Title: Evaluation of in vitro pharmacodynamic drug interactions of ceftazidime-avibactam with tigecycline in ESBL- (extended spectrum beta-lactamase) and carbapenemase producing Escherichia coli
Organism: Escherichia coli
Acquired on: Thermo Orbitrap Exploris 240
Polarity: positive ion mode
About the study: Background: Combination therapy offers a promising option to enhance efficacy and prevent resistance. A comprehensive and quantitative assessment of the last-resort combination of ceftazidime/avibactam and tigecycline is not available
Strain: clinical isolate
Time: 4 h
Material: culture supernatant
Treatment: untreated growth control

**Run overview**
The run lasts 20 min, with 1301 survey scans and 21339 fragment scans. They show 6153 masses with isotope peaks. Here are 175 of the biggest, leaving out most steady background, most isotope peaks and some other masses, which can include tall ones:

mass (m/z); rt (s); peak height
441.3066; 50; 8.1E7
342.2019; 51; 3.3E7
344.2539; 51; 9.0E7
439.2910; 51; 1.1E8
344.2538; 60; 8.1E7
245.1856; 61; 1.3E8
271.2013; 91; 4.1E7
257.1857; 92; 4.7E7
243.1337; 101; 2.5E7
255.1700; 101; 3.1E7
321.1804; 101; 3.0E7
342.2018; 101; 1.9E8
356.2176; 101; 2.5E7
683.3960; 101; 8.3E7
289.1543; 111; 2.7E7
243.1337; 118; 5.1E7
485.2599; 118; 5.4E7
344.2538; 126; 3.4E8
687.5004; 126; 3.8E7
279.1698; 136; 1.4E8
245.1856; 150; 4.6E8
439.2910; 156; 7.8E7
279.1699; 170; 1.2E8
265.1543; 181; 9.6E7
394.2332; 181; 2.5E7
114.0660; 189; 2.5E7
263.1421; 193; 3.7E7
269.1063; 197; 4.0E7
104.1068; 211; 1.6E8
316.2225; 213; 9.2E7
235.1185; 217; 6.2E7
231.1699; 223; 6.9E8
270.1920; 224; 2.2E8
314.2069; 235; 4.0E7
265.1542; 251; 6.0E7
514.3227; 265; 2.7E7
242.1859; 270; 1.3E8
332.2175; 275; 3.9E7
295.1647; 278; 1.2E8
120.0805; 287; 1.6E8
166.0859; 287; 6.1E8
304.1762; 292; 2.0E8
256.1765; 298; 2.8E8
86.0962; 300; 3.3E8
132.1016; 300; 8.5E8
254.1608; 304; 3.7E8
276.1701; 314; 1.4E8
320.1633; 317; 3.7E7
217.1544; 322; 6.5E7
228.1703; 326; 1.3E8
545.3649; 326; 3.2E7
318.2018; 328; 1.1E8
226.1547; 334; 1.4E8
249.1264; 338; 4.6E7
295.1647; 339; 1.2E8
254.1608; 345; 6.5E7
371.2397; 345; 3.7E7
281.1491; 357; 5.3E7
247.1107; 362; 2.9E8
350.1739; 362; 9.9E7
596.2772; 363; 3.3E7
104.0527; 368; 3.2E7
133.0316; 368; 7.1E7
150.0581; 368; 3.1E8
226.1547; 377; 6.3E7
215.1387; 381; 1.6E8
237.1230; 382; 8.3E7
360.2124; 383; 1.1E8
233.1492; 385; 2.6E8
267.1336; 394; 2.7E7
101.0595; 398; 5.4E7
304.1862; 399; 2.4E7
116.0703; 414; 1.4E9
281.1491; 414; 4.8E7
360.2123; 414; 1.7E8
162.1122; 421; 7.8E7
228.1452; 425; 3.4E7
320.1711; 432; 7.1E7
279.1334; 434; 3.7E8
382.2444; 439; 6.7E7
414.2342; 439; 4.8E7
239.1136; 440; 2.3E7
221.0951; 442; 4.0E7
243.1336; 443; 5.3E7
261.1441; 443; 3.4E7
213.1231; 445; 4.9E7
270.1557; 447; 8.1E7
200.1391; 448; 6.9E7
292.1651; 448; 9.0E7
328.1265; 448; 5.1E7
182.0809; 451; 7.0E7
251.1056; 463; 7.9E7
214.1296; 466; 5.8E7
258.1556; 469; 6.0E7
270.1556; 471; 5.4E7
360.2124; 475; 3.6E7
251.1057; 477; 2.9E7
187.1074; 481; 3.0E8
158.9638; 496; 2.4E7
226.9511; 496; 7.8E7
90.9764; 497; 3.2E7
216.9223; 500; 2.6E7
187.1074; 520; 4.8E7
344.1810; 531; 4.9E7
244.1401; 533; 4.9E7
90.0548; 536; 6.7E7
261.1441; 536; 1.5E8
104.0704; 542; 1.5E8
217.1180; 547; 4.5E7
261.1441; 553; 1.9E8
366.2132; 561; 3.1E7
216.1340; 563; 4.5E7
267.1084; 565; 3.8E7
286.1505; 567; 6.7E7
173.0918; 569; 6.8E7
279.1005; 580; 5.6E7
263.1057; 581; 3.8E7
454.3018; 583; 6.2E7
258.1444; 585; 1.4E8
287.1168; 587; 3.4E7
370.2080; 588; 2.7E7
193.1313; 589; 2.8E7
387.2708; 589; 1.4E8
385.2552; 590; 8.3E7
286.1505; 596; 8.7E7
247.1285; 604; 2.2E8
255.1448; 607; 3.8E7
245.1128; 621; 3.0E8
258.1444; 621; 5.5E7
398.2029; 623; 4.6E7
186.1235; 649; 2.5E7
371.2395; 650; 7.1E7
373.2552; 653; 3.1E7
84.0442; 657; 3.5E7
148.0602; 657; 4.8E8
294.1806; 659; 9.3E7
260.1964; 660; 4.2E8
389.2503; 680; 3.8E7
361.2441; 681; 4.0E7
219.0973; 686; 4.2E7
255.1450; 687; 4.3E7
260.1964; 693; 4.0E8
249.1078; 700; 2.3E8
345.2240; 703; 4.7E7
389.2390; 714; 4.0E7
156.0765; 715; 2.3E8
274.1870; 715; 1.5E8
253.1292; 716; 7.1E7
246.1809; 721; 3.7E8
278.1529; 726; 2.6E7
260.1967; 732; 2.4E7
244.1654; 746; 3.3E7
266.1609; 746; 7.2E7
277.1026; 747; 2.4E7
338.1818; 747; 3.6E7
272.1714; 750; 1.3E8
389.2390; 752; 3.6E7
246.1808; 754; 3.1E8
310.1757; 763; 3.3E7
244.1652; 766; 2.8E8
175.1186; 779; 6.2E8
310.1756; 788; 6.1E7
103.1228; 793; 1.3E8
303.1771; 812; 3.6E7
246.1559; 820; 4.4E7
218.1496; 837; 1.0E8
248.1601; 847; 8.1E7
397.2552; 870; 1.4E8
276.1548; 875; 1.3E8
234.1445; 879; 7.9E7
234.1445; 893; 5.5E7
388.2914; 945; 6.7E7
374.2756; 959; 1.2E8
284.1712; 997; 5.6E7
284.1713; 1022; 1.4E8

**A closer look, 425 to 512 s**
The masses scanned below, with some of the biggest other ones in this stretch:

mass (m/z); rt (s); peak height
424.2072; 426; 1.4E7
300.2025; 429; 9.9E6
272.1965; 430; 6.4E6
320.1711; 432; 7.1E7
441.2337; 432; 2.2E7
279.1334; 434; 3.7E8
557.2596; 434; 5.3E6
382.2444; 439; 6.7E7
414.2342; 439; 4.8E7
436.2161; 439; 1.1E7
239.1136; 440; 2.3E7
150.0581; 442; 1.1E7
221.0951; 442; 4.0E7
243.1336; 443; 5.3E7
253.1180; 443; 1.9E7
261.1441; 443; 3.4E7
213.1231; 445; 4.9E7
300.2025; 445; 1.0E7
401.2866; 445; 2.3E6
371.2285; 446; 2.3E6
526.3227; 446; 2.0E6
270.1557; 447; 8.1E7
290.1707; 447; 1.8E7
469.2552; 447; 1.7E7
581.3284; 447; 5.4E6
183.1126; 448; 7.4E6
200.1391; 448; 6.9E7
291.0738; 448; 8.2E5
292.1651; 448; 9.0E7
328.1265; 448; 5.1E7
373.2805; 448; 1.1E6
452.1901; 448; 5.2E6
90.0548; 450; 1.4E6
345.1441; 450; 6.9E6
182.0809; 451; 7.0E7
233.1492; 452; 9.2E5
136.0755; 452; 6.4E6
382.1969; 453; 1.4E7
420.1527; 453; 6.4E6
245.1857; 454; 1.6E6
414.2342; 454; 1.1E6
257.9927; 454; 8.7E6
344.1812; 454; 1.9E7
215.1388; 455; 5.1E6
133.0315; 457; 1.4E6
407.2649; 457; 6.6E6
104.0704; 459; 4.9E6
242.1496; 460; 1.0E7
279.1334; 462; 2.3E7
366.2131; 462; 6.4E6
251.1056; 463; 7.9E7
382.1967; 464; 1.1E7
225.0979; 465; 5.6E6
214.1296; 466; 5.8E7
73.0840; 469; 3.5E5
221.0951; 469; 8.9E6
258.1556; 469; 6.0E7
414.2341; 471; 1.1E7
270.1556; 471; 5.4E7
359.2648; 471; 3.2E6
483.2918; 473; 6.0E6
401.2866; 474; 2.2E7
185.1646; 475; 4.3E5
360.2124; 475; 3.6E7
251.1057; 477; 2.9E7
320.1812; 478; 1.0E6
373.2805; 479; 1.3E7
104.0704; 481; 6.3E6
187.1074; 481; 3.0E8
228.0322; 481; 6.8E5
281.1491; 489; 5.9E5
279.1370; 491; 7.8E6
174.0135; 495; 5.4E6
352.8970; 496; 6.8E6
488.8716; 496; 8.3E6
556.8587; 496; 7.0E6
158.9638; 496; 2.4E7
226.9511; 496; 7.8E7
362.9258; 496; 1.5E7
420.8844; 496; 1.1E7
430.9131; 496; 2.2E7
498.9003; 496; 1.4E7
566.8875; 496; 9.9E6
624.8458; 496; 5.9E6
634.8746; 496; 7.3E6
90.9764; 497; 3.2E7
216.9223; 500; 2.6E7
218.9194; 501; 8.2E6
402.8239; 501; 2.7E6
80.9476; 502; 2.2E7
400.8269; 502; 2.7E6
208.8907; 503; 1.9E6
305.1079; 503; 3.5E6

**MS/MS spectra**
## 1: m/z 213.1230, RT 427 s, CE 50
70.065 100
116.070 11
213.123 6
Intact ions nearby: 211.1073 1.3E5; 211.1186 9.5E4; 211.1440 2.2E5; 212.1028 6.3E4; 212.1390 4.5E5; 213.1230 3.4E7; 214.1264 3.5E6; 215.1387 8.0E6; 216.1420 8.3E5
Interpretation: The ion is C10H17N2O3+. May be an in-source fragment.
Fragment ions: m/z 70.065 C4H8N+ (loss of C6H9NO3) | m/z 116.070 C5H10NO2+ (loss of C5H7NO) | m/z 213.123 C10H17N2O3+ precursor

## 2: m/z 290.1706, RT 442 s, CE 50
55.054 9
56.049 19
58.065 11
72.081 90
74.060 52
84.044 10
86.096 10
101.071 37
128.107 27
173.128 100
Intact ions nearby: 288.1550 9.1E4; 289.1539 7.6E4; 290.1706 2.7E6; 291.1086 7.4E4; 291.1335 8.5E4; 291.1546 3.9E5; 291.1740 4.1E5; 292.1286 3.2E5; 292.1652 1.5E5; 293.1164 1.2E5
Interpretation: [M+H]+ of C12H23N3O5; a weak lead is Thr-Val-Ala, CC(NC(=O)C(NC(=O)C(N)C(C)O)C(C)C)C(=O)O or something close to it.
Fragment ions: m/z 55.054 C4H7+ | m/z 56.049 C3H6N+ | m/z 58.065 C3H8N+ | m/z 72.081 C4H10N+ | m/z 74.060 C3H8NO+ | m/z 84.044 C4H6NO+ | m/z 86.096 C5H12N+ | m/z 101.071 C4H9N2O+ (loss of C8H15NO4) | m/z 128.107 C7H14NO+ (loss of C5H10N2O4) | m/z 173.128 C8H17N2O2+ (loss of C4H7NO3)

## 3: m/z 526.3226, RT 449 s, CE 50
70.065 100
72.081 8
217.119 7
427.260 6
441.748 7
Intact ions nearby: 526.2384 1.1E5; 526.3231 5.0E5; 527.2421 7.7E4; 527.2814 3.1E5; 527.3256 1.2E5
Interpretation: Ion C25H44N5O7+, likely [M+H]+ of C25H43N5O7; structure open. A better scan would help confirm this.
Fragment ions: m/z 70.065 C4H8N+ | m/z 72.081 C4H10N+ | m/z 217.119 C9H17N2O4+

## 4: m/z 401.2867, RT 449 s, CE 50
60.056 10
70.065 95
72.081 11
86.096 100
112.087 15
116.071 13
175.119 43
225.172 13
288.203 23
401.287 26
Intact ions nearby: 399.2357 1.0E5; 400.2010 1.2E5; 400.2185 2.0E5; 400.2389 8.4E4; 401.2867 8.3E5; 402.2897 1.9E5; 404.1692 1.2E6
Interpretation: [M+H]+ of C18H36N6O4; a weak lead is Arg-Ile-Ile, CCC(C)C(NC(=O)C(NC(=O)C(N)CCCN=C(N)N)C(C)CC)C(=O)O or something close to it.
Fragment ions: m/z 70.065 C4H8N+ | m/z 72.081 C4H10N+ | m/z 86.096 C5H12N+ | m/z 112.087 C5H10N3+ | m/z 116.071 C5H10NO2+ | m/z 175.119 C6H15N4O2+ | m/z 288.203 C12H26N5O3+ (loss of C6H11NO) | m/z 401.287 C18H37N6O4+ precursor
Chance of each structure for C18H36N6O4 [M+H]+: Arg-Ile-Ile, CCC(C)C(NC(=O)C(NC(=O)C(N)CCCN=C(N)N)C(C)CC)C(=O)O (10%) | Arg-Leu-Leu, CC(C)CC(NC(=O)C(CC(C)C)NC(=O)C(N)CCCN=C(N)N)C(=O)O (5%) | Arg-Leu-Ile, CCC(C)C(NC(=O)C(CC(C)C)NC(=O)C(N)CCCN=C(N)N)C(=O)O (4%) | other (81%)

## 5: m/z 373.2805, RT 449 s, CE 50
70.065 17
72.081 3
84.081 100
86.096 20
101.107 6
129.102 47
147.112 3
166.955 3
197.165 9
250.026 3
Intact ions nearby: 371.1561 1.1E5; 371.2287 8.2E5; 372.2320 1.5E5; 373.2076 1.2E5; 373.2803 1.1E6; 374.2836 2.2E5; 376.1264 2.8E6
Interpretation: [M+H]+ of C18H36N4O4; a weak lead is Leu-Lys-Leu, CC(C)CC(N)C(=O)NC(CCCCN)C(=O)NC(CC(C)C)C(=O)O or something close to it.
Fragment ions: m/z 70.065 C4H8N+ | m/z 84.081 C5H10N+ | m/z 86.096 C5H12N+ | m/z 101.107 C5H13N2+ | m/z 129.102 C6H13N2O+ | m/z 197.165 C11H21N2O+ (loss of C7H16N2O3)

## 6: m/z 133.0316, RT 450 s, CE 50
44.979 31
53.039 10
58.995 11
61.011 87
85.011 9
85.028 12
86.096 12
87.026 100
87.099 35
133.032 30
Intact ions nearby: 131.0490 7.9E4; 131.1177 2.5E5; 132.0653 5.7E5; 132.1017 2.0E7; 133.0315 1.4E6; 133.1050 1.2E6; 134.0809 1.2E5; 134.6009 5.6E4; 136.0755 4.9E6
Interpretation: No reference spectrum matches. No formula scored well. Neutral losses: CH2O2 to 87.026, CH4S to 85.028. By mass alone: 85.028 C4H5O2+, 53.039 C4H5+.

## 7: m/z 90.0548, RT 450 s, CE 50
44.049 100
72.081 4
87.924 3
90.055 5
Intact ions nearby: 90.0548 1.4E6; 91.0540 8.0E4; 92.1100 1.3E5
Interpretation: Ion C3H8NO2+, likely [M+H]+ of C3H7NO2; structure open.
Fragment ions: m/z 44.049 C2H6N+ (loss of CH2O2) | m/z 90.055 C3H8NO2+ precursor
Chance of each structure for C3H7NO2 [M+H]+: Alanine, CC(N)C(=O)O (34%) | Sarcosine, CNCC(=O)O (4%) | other (62%)

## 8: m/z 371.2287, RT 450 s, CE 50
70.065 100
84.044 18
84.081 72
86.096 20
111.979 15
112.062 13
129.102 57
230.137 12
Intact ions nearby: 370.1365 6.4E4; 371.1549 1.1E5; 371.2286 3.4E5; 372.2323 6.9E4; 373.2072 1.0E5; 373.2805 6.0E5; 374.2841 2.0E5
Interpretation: The ion is C17H31N4O5+. A better scan would help confirm this.
Fragment ions: m/z 70.065 C4H8N+ | m/z 84.044 C4H6NO+ | m/z 84.081 C5H10N+ | m/z 86.096 C5H12N+ | m/z 111.979 C4O4+• | m/z 129.102 C6H13N2O+
Chance of each structure: Pyroglutamylisoleucyllysine, CCC(C)C(NC(=O)C1CCC(=O)N1)C(=O)NC(CCCCN)C(=O)O as [M+H]+ (19%) | PyroGlu-Leu-Lys, CC(C)CC(NC(=O)C1CCC(=O)N1)C(=O)NC(CCCCN)C(=O)O as [M+H]+ (7%) | glutamylisoleucyllysine, CCC(C)C(NC(=O)C(N)CCC(=O)O)C(=O)NC(CCCCN)C(=O)O as [M+H-H2O]+ (4%) | glutamylleucyllysine, CC(C)CC(NC(=O)C(N)CCC(=O)O)C(=O)NC(CCCCN)C(=O)O as [M+H-H2O]+ (4%) | other (66%)

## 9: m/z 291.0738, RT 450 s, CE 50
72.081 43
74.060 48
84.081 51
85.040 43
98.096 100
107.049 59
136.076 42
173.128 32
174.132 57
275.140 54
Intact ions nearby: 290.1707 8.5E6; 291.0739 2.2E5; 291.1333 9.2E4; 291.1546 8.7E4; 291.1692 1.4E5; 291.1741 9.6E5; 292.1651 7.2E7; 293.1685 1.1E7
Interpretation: [M+K]+ of C12H16N2O4; probably Ser-phe, NC(CO)C(=O)NC(Cc1ccccc1)C(=O)O or a near isomer. This ion alone may not settle the call. The spectrum may be mixed.
Fragment ions: m/z 72.081 C4H10N+ | m/z 74.060 C3H8NO+ | m/z 84.081 C5H10N+ | m/z 85.040 C3H5N2O+ | m/z 98.096 C6H12N+ (loss of C6H4KNO4) | m/z 107.049 C7H7O+ (loss of C5H9KN2O3) | m/z 136.076 C8H10NO+ (loss of C4H6KNO3)

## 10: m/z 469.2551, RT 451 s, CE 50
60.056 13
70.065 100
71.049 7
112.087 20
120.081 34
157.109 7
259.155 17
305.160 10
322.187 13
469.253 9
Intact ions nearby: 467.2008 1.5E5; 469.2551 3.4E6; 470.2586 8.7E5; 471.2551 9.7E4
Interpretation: [M+H]+ of C24H32N6O4; probably Arg-Phe-Phe, NC(N)=NCCCC(N)C(=O)NC(Cc1ccccc1)C(=O)NC(Cc1ccccc1)C(=O)O or a near isomer. Class: Polypeptides.
Fragment ions: m/z 70.065 C4H8N+ | m/z 71.049 C4H7O+ | m/z 112.087 C5H10N3+ | m/z 120.081 C8H10N+ | m/z 157.109 C6H13N4O+ | m/z 259.155 C14H19N4O+ | m/z 305.160 C15H21N4O3+ (loss of C9H12N2O) | m/z 322.187 C15H24N5O3+ (loss of C9H9NO) | m/z 469.253 C24H33N6O4+ precursor

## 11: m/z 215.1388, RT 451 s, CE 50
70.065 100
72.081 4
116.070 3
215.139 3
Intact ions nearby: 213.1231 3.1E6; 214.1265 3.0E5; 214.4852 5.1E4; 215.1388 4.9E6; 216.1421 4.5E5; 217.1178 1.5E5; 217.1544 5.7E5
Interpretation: [M+H]+ of C10H18N2O3; probably H-Pro-Val-OH, CC(C)C(NC(=O)C1CCCN1)C(=O)O or a near isomer.
Fragment ions: m/z 70.065 C4H8N+ (loss of C6H11NO3) | m/z 72.081 C4H10N+ (loss of C6H9NO3) | m/z 215.139 C10H19N2O3+ precursor

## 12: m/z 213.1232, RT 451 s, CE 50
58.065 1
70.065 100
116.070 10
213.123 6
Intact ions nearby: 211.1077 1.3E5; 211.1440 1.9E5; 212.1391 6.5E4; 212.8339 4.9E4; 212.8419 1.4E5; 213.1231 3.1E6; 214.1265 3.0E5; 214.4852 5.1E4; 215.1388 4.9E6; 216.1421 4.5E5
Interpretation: Ion C10H17N2O3+, likely [M+H]+ of C10H16N2O3; structure open. Class: Carboxylic acids and derivatives.
Fragment ions: m/z 70.065 C4H8N+ (loss of C6H9NO3) | m/z 116.070 C5H10NO2+ (loss of C5H7NO) | m/z 213.123 C10H17N2O3+ precursor
Chance of each structure for C10H16N2O3 [M+H]+: Pro-Pro, O=C(O)C1CCCN1C(=O)C1CCCN1 (28%) | other (72%)

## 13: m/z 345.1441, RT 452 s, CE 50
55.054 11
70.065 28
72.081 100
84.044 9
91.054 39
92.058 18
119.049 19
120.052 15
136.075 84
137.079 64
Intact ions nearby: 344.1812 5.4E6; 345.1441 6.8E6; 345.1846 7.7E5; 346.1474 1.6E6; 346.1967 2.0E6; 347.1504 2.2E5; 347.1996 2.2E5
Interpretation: [M+H]+ of C18H20N2O5; a weak lead is Tyr-Tyr, NC(Cc1ccc(O)cc1)C(=O)NC(Cc1ccc(O)cc1)C(=O)O or something close to it. Class: Carboxylic acids and derivatives.
Fragment ions: m/z 55.054 C4H7+ | m/z 70.065 C4H8N+ | m/z 72.081 C4H10N+ | m/z 84.044 C4H6NO+ | m/z 91.054 C7H7+ | m/z 119.049 C8H7O+ | m/z 136.075 C8H10NO+
Chance of each structure for C18H20N2O5 [M+H]+: Tyr-Tyr, NC(Cc1ccc(O)cc1)C(=O)NC(Cc1ccc(O)cc1)C(=O)O (35%) | other (65%)

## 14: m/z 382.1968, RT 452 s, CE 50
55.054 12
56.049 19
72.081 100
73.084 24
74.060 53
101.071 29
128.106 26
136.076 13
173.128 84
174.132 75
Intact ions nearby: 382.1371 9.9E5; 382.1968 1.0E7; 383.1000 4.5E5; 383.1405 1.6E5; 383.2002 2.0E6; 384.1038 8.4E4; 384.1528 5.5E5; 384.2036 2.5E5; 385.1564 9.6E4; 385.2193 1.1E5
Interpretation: [M+H]+ of C18H27N3O6; a weak lead is Thr-Val-Tyr, CC(C)C(NC(=O)C(N)C(C)O)C(=O)NC(Cc1ccc(O)cc1)C(=O)O or something close to it.
Fragment ions: m/z 55.054 C4H7+ | m/z 56.049 C3H6N+ | m/z 72.081 C4H10N+ | m/z 74.060 C3H8NO+ | m/z 101.071 C4H9N2O+ | m/z 128.106 C7H14NO+ | m/z 136.076 C8H10NO+ | m/z 173.128 C8H17N2O2+

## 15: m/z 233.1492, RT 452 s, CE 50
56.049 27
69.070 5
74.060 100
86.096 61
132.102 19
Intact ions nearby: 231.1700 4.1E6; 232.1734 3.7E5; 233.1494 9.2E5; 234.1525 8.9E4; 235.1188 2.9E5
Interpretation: Ion C10H21N2O4+, likely [M+H]+ of C10H20N2O4; structure open.
Fragment ions: m/z 56.049 C3H6N+ (loss of C7H15NO4) | m/z 69.070 C5H9+ (loss of C5H12N2O4) | m/z 74.060 C3H8NO+ (loss of C7H13NO3) | m/z 86.096 C5H12N+ (loss of C5H9NO4) | m/z 132.102 C6H14NO2+ (loss of C4H7NO2)

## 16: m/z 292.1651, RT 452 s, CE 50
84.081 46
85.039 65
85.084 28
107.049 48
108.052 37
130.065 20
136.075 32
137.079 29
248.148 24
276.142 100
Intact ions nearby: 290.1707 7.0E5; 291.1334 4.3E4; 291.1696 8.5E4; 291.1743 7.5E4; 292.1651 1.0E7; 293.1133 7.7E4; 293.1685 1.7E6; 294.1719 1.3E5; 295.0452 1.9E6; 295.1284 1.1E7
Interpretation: Ion formula probably C15H22N3O3+.
Fragment ions: m/z 84.081 C5H10N+ | m/z 85.039 C3H5N2O+ | m/z 107.049 C7H7O+ (loss of C8H15N3O2) | m/z 130.065 C9H8N+ (loss of C6H14N2O3) | m/z 136.075 C8H10NO+ (loss of C7H12N2O2)
Chance of each structure for C15H21N3O3 [M+H]+: NCCCCC1NC(=O)C(Cc2ccc(O)cc2)NC1=O (in silico) (10%) | other (90%)

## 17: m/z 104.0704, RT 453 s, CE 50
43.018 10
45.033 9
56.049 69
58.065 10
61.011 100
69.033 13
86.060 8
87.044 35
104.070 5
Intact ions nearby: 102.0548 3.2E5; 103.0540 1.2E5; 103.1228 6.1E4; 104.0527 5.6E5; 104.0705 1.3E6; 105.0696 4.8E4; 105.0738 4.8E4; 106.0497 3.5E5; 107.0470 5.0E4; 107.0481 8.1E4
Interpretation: Ion C4H10NO2+, likely [M+H]+ of C4H9NO2; structure open.
Fragment ions: m/z 43.018 C2H3O+ (loss of C2H7NO) | m/z 45.033 C2H5O+ (loss of C2H5NO) | m/z 56.049 C3H6N+ (loss of CH4O2) | m/z 58.065 C3H8N+ (loss of CH2O2) | m/z 69.033 C4H5O+ (loss of H2O + NH3) | m/z 86.060 C4H8NO+ (loss of H2O) | m/z 87.044 C4H7O2+ (loss of NH3) | m/z 104.070 C4H10NO2+ precursor
Chance of each structure for C4H9NO2 [M+H]+: (3-aminooxetan-3-yl)methanol, NC1(CO)COC1 (11%) | other (89%)

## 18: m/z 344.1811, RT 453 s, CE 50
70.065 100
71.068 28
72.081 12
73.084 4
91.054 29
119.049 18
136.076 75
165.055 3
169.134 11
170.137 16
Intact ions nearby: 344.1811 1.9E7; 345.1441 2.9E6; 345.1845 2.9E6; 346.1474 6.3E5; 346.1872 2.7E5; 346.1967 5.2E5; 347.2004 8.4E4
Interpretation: [M+H]+ of C15H25N3O6; a weak lead is Pro-Val-Glu, CC(C)C(NC(=O)C1CCCN1)C(=O)NC(CCC(=O)O)C(=O)O or something close to it.
Fragment ions: m/z 70.065 C4H8N+ | m/z 72.081 C4H10N+ | m/z 91.054 C7H7+ | m/z 119.049 C8H7O+ | m/z 136.076 C8H10NO+ | m/z 169.134 C9H17N2O+ (loss of C6H9NO5)
Chance of each structure for C15H25N3O6 [M+H]+: Pro-Val-Glu, CC(C)C(NC(=O)C1CCCN1)C(=O)NC(CCC(=O)O)C(=O)O (34%) | other (66%)

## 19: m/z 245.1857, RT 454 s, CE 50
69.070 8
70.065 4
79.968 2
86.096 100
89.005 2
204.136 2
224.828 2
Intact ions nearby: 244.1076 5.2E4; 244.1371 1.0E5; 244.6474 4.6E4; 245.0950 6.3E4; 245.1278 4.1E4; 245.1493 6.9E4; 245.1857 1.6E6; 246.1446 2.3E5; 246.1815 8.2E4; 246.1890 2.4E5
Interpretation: [M+H]+ of C12H24N2O3; a weak lead is H-Leu-Ile-OH, CCC(C)C(NC(=O)C(N)CC(C)C)C(=O)O or something close to it.
Fragment ions: m/z 69.070 C5H9+ (loss of C7H16N2O3) | m/z 70.065 C4H8N+ (loss of C8H17NO3) | m/z 86.096 C5H12N+ (loss of C7H13NO3)

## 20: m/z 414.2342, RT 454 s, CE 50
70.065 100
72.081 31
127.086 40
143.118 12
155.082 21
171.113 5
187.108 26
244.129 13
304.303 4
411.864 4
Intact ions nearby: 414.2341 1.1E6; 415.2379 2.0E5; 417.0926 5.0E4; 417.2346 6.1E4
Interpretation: [M+H]+ of C18H31N5O6; a weak lead is CC(N)C(=O)NC(C(=O)NCC(=O)N1CCCC1C(=O)NC(C)C(=O)O)C(C)C or something close to it.
Fragment ions: m/z 70.065 C4H8N+ | m/z 72.081 C4H10N+ | m/z 127.086 C6H11N2O+ | m/z 143.118 C7H15N2O+ | m/z 155.082 C7H11N2O2+ | m/z 171.113 C8H15N2O2+ | m/z 187.108 C8H15N2O3+ | m/z 244.129 C10H18N3O4+ (loss of C8H14N2O2)
Chance of each structure for C18H31N5O6 [M+H]+: CC(N)C(=O)NC(C(=O)NCC(=O)N1CCCC1C(=O)NC(C)C(=O)O)C(C)C (39%) | CC(NC(=O)C1CCCN1C(=O)CNC(=O)C(C)NC(=O)C(N)C(C)C)C(=O)O (in silico) (3%) | other (58%)

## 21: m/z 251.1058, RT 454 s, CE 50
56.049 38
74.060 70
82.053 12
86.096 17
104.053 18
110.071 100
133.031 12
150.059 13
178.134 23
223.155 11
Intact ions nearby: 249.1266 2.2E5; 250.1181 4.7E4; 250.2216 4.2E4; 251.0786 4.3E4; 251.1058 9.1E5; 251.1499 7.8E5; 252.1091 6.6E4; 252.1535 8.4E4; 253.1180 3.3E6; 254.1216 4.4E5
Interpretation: [M+H]+ of C9H18N2O4S; probably Thr-Met, CSCCC(NC(=O)C(N)C(C)O)C(=O)O or a near isomer.
Fragment ions: m/z 56.049 C3H6N+ (loss of C6H13NO4S) | m/z 74.060 C3H8NO+ (loss of C6H11NO3S) | m/z 86.096 C5H12N+ (loss of C4H7NO4S) | m/z 104.053 C4H10NS+ (loss of C5H9NO4) | m/z 133.031 C5H9O2S+ (loss of C4H10N2O2) | m/z 150.059 C5H12NO2S+ (loss of C4H7NO2)

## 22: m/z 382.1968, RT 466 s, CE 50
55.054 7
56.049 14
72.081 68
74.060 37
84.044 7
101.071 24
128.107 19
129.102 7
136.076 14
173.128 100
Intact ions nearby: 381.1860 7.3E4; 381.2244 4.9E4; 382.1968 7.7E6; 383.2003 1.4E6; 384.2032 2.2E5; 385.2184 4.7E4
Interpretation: Ion C18H28N3O6+, likely [M+H]+ of C18H27N3O6; structure open.
Fragment ions: m/z 55.054 C4H7+ | m/z 56.049 C3H6N+ | m/z 72.081 C4H10N+ | m/z 74.060 C3H8NO+ | m/z 84.044 C4H6NO+ | m/z 101.071 C4H9N2O+ | m/z 128.107 C7H14NO+ | m/z 129.102 C6H13N2O+ | m/z 136.076 C8H10NO+ | m/z 173.128 C8H17N2O2+
Chance of each structure for C18H27N3O6 [M+H]+: Thr-Val-Tyr, CC(C)C(NC(=O)C(N)C(C)O)C(=O)NC(Cc1ccc(O)cc1)C(=O)O (50%) | Val-Thr-Tyr, CC(C)C(N)C(=O)NC(C(=O)NC(Cc1ccc(O)cc1)C(=O)O)C(C)O (4%) | other (46%)

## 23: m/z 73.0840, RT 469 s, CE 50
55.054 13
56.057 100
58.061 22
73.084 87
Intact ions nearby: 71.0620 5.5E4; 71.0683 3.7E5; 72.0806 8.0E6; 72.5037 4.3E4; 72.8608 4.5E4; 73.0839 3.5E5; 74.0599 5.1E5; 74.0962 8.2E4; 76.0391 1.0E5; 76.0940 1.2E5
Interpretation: The ion is C4H10N+. The selected precursor is its M+1 isotope peak.

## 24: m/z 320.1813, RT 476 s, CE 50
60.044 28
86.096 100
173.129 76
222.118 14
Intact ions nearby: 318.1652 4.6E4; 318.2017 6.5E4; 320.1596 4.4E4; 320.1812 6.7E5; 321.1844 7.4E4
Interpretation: Ion C13H26N3O6+, likely [M+H]+ of C13H25N3O6; structure open.
Fragment ions: m/z 60.044 C2H6NO+ | m/z 86.096 C5H12N+ | m/z 173.129 C8H17N2O2+ (loss of C5H9NO4)
Chance of each structure for C13H25N3O6 [M+H]+: Ser-Leu-Thr, CC(C)CC(NC(=O)C(N)CO)C(=O)NC(C(=O)O)C(C)O (12%) | Ser-Ile-Thr, CCC(C)C(NC(=O)C(N)CO)C(=O)NC(C(=O)O)C(C)O (6%) | other (82%)

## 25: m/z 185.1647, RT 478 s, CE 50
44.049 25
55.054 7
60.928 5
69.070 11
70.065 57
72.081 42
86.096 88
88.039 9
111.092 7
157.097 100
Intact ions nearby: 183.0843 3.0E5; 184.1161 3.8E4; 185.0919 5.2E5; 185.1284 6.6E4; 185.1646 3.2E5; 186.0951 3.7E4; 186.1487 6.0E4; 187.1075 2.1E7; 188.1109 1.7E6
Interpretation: The ion is C10H21N2O+. The spectrum may be mixed.
Fragment ions: m/z 44.049 C2H6N+ (loss of C8H15NO) | m/z 55.054 C4H7+ (loss of C6H14N2O) | m/z 69.070 C5H9+ (loss of C5H12N2O) | m/z 70.065 C4H8N+ (loss of C6H13NO) | m/z 72.081 C4H10N+ (loss of C6H11NO) | m/z 86.096 C5H12N+ (loss of C5H9NO) | m/z 111.092 C6H11N2+ (loss of C4H10O)

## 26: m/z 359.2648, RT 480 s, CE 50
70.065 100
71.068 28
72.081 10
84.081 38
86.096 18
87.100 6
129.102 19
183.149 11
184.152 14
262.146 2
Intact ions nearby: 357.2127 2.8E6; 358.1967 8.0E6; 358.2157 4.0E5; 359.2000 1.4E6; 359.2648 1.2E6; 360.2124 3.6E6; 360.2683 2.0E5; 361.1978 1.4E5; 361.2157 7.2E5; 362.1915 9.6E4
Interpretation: Ion C17H35N4O4+, likely [M+H]+ of C17H34N4O4; structure open.
Fragment ions: m/z 70.065 C4H8N+ | m/z 72.081 C4H10N+ | m/z 84.081 C5H10N+ | m/z 86.096 C5H12N+ | m/z 129.102 C6H13N2O+ | m/z 183.149 C10H19N2O+ (loss of C7H16N2O3)

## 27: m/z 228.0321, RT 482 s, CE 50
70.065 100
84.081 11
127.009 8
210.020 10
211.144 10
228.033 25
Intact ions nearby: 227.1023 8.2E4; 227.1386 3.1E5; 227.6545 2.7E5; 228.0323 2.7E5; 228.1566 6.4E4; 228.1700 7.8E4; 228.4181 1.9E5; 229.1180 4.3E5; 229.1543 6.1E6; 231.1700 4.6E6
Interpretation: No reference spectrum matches. Tentative formulas, best first: C9H10NO4S+, score 0.91. If right, neutral C9H9NO4S, [M+H]+. By mass alone: 70.065 C4H8N+. Often a marker: 70.065 (proline immonium); isomers are possible. The spectrum may be mixed.

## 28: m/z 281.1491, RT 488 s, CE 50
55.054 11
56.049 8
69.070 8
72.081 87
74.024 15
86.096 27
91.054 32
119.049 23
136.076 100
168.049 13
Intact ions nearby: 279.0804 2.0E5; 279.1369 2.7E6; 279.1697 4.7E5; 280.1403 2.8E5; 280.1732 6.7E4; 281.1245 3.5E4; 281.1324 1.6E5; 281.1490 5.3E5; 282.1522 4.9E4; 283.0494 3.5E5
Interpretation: The ion is C14H21N2O4+. Class: Carboxylic acids and derivatives.
Fragment ions: m/z 55.054 C4H7+ | m/z 56.049 C3H6N+ | m/z 69.070 C5H9+ | m/z 72.081 C4H10N+ | m/z 74.024 C2H4NO2+ | m/z 86.096 C5H12N+ (loss of C9H9NO4) | m/z 91.054 C7H7+ (loss of C7H14N2O4) | m/z 119.049 C8H7O+ (loss of C6H14N2O3) | m/z 136.076 C8H10NO+ (loss of C6H11NO3)

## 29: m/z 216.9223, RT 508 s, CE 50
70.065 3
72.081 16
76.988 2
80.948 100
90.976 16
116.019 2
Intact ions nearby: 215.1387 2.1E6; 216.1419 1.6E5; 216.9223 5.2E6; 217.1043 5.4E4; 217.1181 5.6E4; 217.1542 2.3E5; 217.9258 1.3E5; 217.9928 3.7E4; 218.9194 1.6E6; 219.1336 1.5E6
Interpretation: Likely salt cluster ion: C2H2O4ClNa4+.

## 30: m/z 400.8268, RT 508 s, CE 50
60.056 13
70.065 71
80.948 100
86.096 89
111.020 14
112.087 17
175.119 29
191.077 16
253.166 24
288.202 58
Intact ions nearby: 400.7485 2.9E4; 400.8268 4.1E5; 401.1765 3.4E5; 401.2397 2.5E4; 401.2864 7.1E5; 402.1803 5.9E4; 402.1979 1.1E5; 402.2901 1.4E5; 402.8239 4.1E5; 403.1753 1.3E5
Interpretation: Likely inorganic or metal-containing ion. A better scan would help confirm this. The spectrum may be mixed.

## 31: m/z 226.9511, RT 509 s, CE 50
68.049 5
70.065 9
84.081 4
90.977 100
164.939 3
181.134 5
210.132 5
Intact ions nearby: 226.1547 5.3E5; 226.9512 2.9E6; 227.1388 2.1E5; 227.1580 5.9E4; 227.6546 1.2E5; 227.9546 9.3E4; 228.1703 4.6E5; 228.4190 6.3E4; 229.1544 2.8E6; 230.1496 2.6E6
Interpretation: Likely salt cluster ion. A better scan would help confirm this.

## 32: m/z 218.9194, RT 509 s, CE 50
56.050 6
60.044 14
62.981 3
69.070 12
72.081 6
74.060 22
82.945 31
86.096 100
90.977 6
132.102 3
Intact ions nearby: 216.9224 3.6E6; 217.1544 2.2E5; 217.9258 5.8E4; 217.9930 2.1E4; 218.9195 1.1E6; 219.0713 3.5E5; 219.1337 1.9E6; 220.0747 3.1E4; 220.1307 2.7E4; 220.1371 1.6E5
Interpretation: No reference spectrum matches. No formula scored well. The spectrum may be mixed.

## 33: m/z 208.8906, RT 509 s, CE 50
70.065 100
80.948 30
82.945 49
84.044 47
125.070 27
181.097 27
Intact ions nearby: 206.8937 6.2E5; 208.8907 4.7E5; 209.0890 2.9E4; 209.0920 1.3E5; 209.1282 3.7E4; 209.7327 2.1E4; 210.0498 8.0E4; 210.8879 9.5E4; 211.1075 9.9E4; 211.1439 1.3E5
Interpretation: Likely inorganic or metal-containing ion. A better scan would help confirm this.

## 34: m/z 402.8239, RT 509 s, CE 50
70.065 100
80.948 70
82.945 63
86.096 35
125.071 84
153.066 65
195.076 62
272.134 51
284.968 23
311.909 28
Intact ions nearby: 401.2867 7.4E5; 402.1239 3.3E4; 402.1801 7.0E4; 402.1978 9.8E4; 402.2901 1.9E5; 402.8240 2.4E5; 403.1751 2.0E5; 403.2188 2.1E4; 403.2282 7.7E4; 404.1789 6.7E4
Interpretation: Likely inorganic or metal-containing ion. A better scan would help confirm this. The spectrum may be mixed.

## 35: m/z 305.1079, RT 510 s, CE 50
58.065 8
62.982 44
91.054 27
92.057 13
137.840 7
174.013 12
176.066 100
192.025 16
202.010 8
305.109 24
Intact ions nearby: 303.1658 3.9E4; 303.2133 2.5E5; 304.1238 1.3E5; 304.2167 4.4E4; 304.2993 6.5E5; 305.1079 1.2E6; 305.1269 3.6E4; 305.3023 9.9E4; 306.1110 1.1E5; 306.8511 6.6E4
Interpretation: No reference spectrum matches. No formula scored well. Neutral losses: C5H7NO3 to 176.066. By mass alone: 91.054 C7H7+, 58.065 C3H8N+. Often a marker: 91.054 (benzyl or tropylium); isomers are possible.

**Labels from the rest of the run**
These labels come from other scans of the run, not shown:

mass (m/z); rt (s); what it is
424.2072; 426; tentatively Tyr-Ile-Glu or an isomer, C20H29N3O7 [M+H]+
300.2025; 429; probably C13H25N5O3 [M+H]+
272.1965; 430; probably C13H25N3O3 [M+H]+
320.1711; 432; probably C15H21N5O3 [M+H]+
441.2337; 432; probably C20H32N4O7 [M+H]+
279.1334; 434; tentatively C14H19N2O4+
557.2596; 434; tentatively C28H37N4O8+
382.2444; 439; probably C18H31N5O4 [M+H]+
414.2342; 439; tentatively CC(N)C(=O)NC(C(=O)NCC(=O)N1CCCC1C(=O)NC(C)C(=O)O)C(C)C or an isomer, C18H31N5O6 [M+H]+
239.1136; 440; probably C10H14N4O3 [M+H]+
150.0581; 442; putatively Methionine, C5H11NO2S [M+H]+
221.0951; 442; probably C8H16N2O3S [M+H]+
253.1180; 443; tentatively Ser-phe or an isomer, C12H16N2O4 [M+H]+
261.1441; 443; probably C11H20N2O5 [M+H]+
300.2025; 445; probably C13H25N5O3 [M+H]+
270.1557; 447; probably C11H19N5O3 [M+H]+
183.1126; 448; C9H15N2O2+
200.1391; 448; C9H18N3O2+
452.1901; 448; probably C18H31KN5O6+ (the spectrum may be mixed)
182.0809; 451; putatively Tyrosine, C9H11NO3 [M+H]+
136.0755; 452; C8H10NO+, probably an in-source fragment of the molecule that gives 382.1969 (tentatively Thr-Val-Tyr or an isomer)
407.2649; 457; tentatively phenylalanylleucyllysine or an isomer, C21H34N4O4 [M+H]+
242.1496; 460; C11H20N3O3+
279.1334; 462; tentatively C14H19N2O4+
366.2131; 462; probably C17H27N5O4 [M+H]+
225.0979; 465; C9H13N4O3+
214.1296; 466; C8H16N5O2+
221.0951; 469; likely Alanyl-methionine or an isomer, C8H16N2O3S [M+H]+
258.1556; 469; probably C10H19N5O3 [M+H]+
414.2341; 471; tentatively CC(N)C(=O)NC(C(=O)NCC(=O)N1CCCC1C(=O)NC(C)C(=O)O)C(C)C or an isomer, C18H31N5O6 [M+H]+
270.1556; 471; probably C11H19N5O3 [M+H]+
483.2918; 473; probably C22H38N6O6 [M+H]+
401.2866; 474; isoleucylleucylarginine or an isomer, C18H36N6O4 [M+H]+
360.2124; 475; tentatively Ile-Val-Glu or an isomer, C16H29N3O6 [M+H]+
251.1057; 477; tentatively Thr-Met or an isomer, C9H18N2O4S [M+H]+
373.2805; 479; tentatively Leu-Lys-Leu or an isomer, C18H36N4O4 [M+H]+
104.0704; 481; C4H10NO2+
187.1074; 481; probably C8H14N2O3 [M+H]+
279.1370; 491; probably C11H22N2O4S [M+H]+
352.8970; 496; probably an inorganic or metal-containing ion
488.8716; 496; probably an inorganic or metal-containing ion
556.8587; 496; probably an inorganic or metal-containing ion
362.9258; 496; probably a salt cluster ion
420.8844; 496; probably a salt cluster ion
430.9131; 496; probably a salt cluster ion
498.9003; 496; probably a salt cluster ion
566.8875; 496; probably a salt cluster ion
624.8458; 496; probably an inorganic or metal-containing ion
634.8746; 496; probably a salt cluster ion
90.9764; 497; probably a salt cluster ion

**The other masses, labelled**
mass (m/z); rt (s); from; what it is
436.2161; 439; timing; probably [M+Na]+ of the molecule that gives 414.2342 (C18H31N5O6)
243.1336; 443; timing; probably [M+H-H2O]+ of the molecule that gives 261.1441 (C11H20N2O5)
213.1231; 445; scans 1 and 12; probably C10H16N2O3 [M+H]+
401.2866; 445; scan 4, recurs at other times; tentatively Arg-Ile-Ile or an isomer, C18H36N6O4 [M+H]+ (perhaps background, or a peak's tail)
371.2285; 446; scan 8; probably C17H31N4O5+
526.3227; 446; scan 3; probably C25H43N5O7 [M+H]+
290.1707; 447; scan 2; tentatively Thr-Val-Ala or an isomer, C12H23N3O5 [M+H]+
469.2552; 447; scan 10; likely Arg-Phe-Phe or an isomer, C24H32N6O4 [M+H]+
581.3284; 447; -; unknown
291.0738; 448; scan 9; likely Ser-phe or an isomer, C12H16N2O4 [M+K]+ (the spectrum may be mixed)
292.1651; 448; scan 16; tentatively C15H22N3O3+
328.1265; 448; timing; probably [M+K]+ of the molecule that gives 290.1707 (tentatively Thr-Val-Ala or an isomer)
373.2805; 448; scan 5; tentatively Leu-Lys-Leu or an isomer, C18H36N4O4 [M+H]+
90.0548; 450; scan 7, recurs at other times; probably C3H7NO2 [M+H]+ (perhaps background, or a peak's tail)
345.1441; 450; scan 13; tentatively Tyr-Tyr or an isomer, C18H20N2O5 [M+H]+
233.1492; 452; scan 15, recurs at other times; probably C10H20N2O4 [M+H]+ (perhaps background, or a peak's tail)
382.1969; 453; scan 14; tentatively Thr-Val-Tyr or an isomer, C18H27N3O6 [M+H]+
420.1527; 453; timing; probably [M+K]+ of the molecule that gives 382.1969 (tentatively Thr-Val-Tyr or an isomer)
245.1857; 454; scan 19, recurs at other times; tentatively H-Leu-Ile-OH or an isomer, C12H24N2O3 [M+H]+ (perhaps background, or a peak's tail)
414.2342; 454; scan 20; tentatively CC(N)C(=O)NC(C(=O)NCC(=O)N1CCCC1C(=O)NC(C)C(=O)O)C(C)C or an isomer, C18H31N5O6 [M+H]+
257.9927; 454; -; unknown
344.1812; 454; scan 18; tentatively Pro-Val-Glu or an isomer, C15H25N3O6 [M+H]+
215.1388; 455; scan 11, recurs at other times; likely H-Pro-Val-OH or an isomer, C10H18N2O3 [M+H]+ (perhaps background, or a peak's tail)
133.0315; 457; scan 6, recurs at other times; unknown (perhaps background, or a peak's tail)
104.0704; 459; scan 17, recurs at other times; probably C4H9NO2 [M+H]+ (perhaps background, or a peak's tail)
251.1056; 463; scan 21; likely Thr-Met or an isomer, C9H18N2O4S [M+H]+
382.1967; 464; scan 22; probably C18H27N3O6 [M+H]+
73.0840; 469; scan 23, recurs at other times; perhaps an isotope peak of C4H10N+ (perhaps background, or a peak's tail)
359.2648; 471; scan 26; probably C17H34N4O4 [M+H]+
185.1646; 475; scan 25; C10H21N2O+ (the spectrum may be mixed)
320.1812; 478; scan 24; probably C13H25N3O6 [M+H]+
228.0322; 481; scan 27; unknown
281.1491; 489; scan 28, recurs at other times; C14H21N2O4+ (perhaps background, or a peak's tail)
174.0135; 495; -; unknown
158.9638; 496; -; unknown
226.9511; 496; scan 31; probably a salt cluster ion
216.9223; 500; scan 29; probably a salt cluster ion
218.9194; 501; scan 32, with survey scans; probably an isotope peak of 216.9223
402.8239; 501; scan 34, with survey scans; probably an isotope peak of 400.8269
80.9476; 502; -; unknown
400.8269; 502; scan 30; probably an inorganic or metal-containing ion
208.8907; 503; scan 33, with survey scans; probably an isotope peak of 206.8936
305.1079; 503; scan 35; unknown

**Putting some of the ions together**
- At 439 s, 2 masses probably come from one molecule, tentatively CC(N)C(=O)NC(C(=O)NCC(=O)N1CCCC1C(=O)NC(C)C(=O)O)C(C)C or an isomer (C18H31N5O6): 414.2342 [M+H]+ and 436.2161 [M+Na]+.
- At 443 s, 2 masses probably come from one molecule, C11H20N2O5: 261.1441 [M+H]+ and 243.1336 [M+H-H2O]+.
- At 447 s, 2 masses probably come from one molecule, tentatively Thr-Val-Ala or an isomer (C12H23N3O5): 290.1707 [M+H]+ and 328.1265 [M+K]+.
- At 453 s, 3 masses probably come from one molecule, tentatively Thr-Val-Tyr or an isomer (C18H27N3O6): 382.1969 [M+H]+, 420.1527 [M+K]+ and 136.0755 fragment.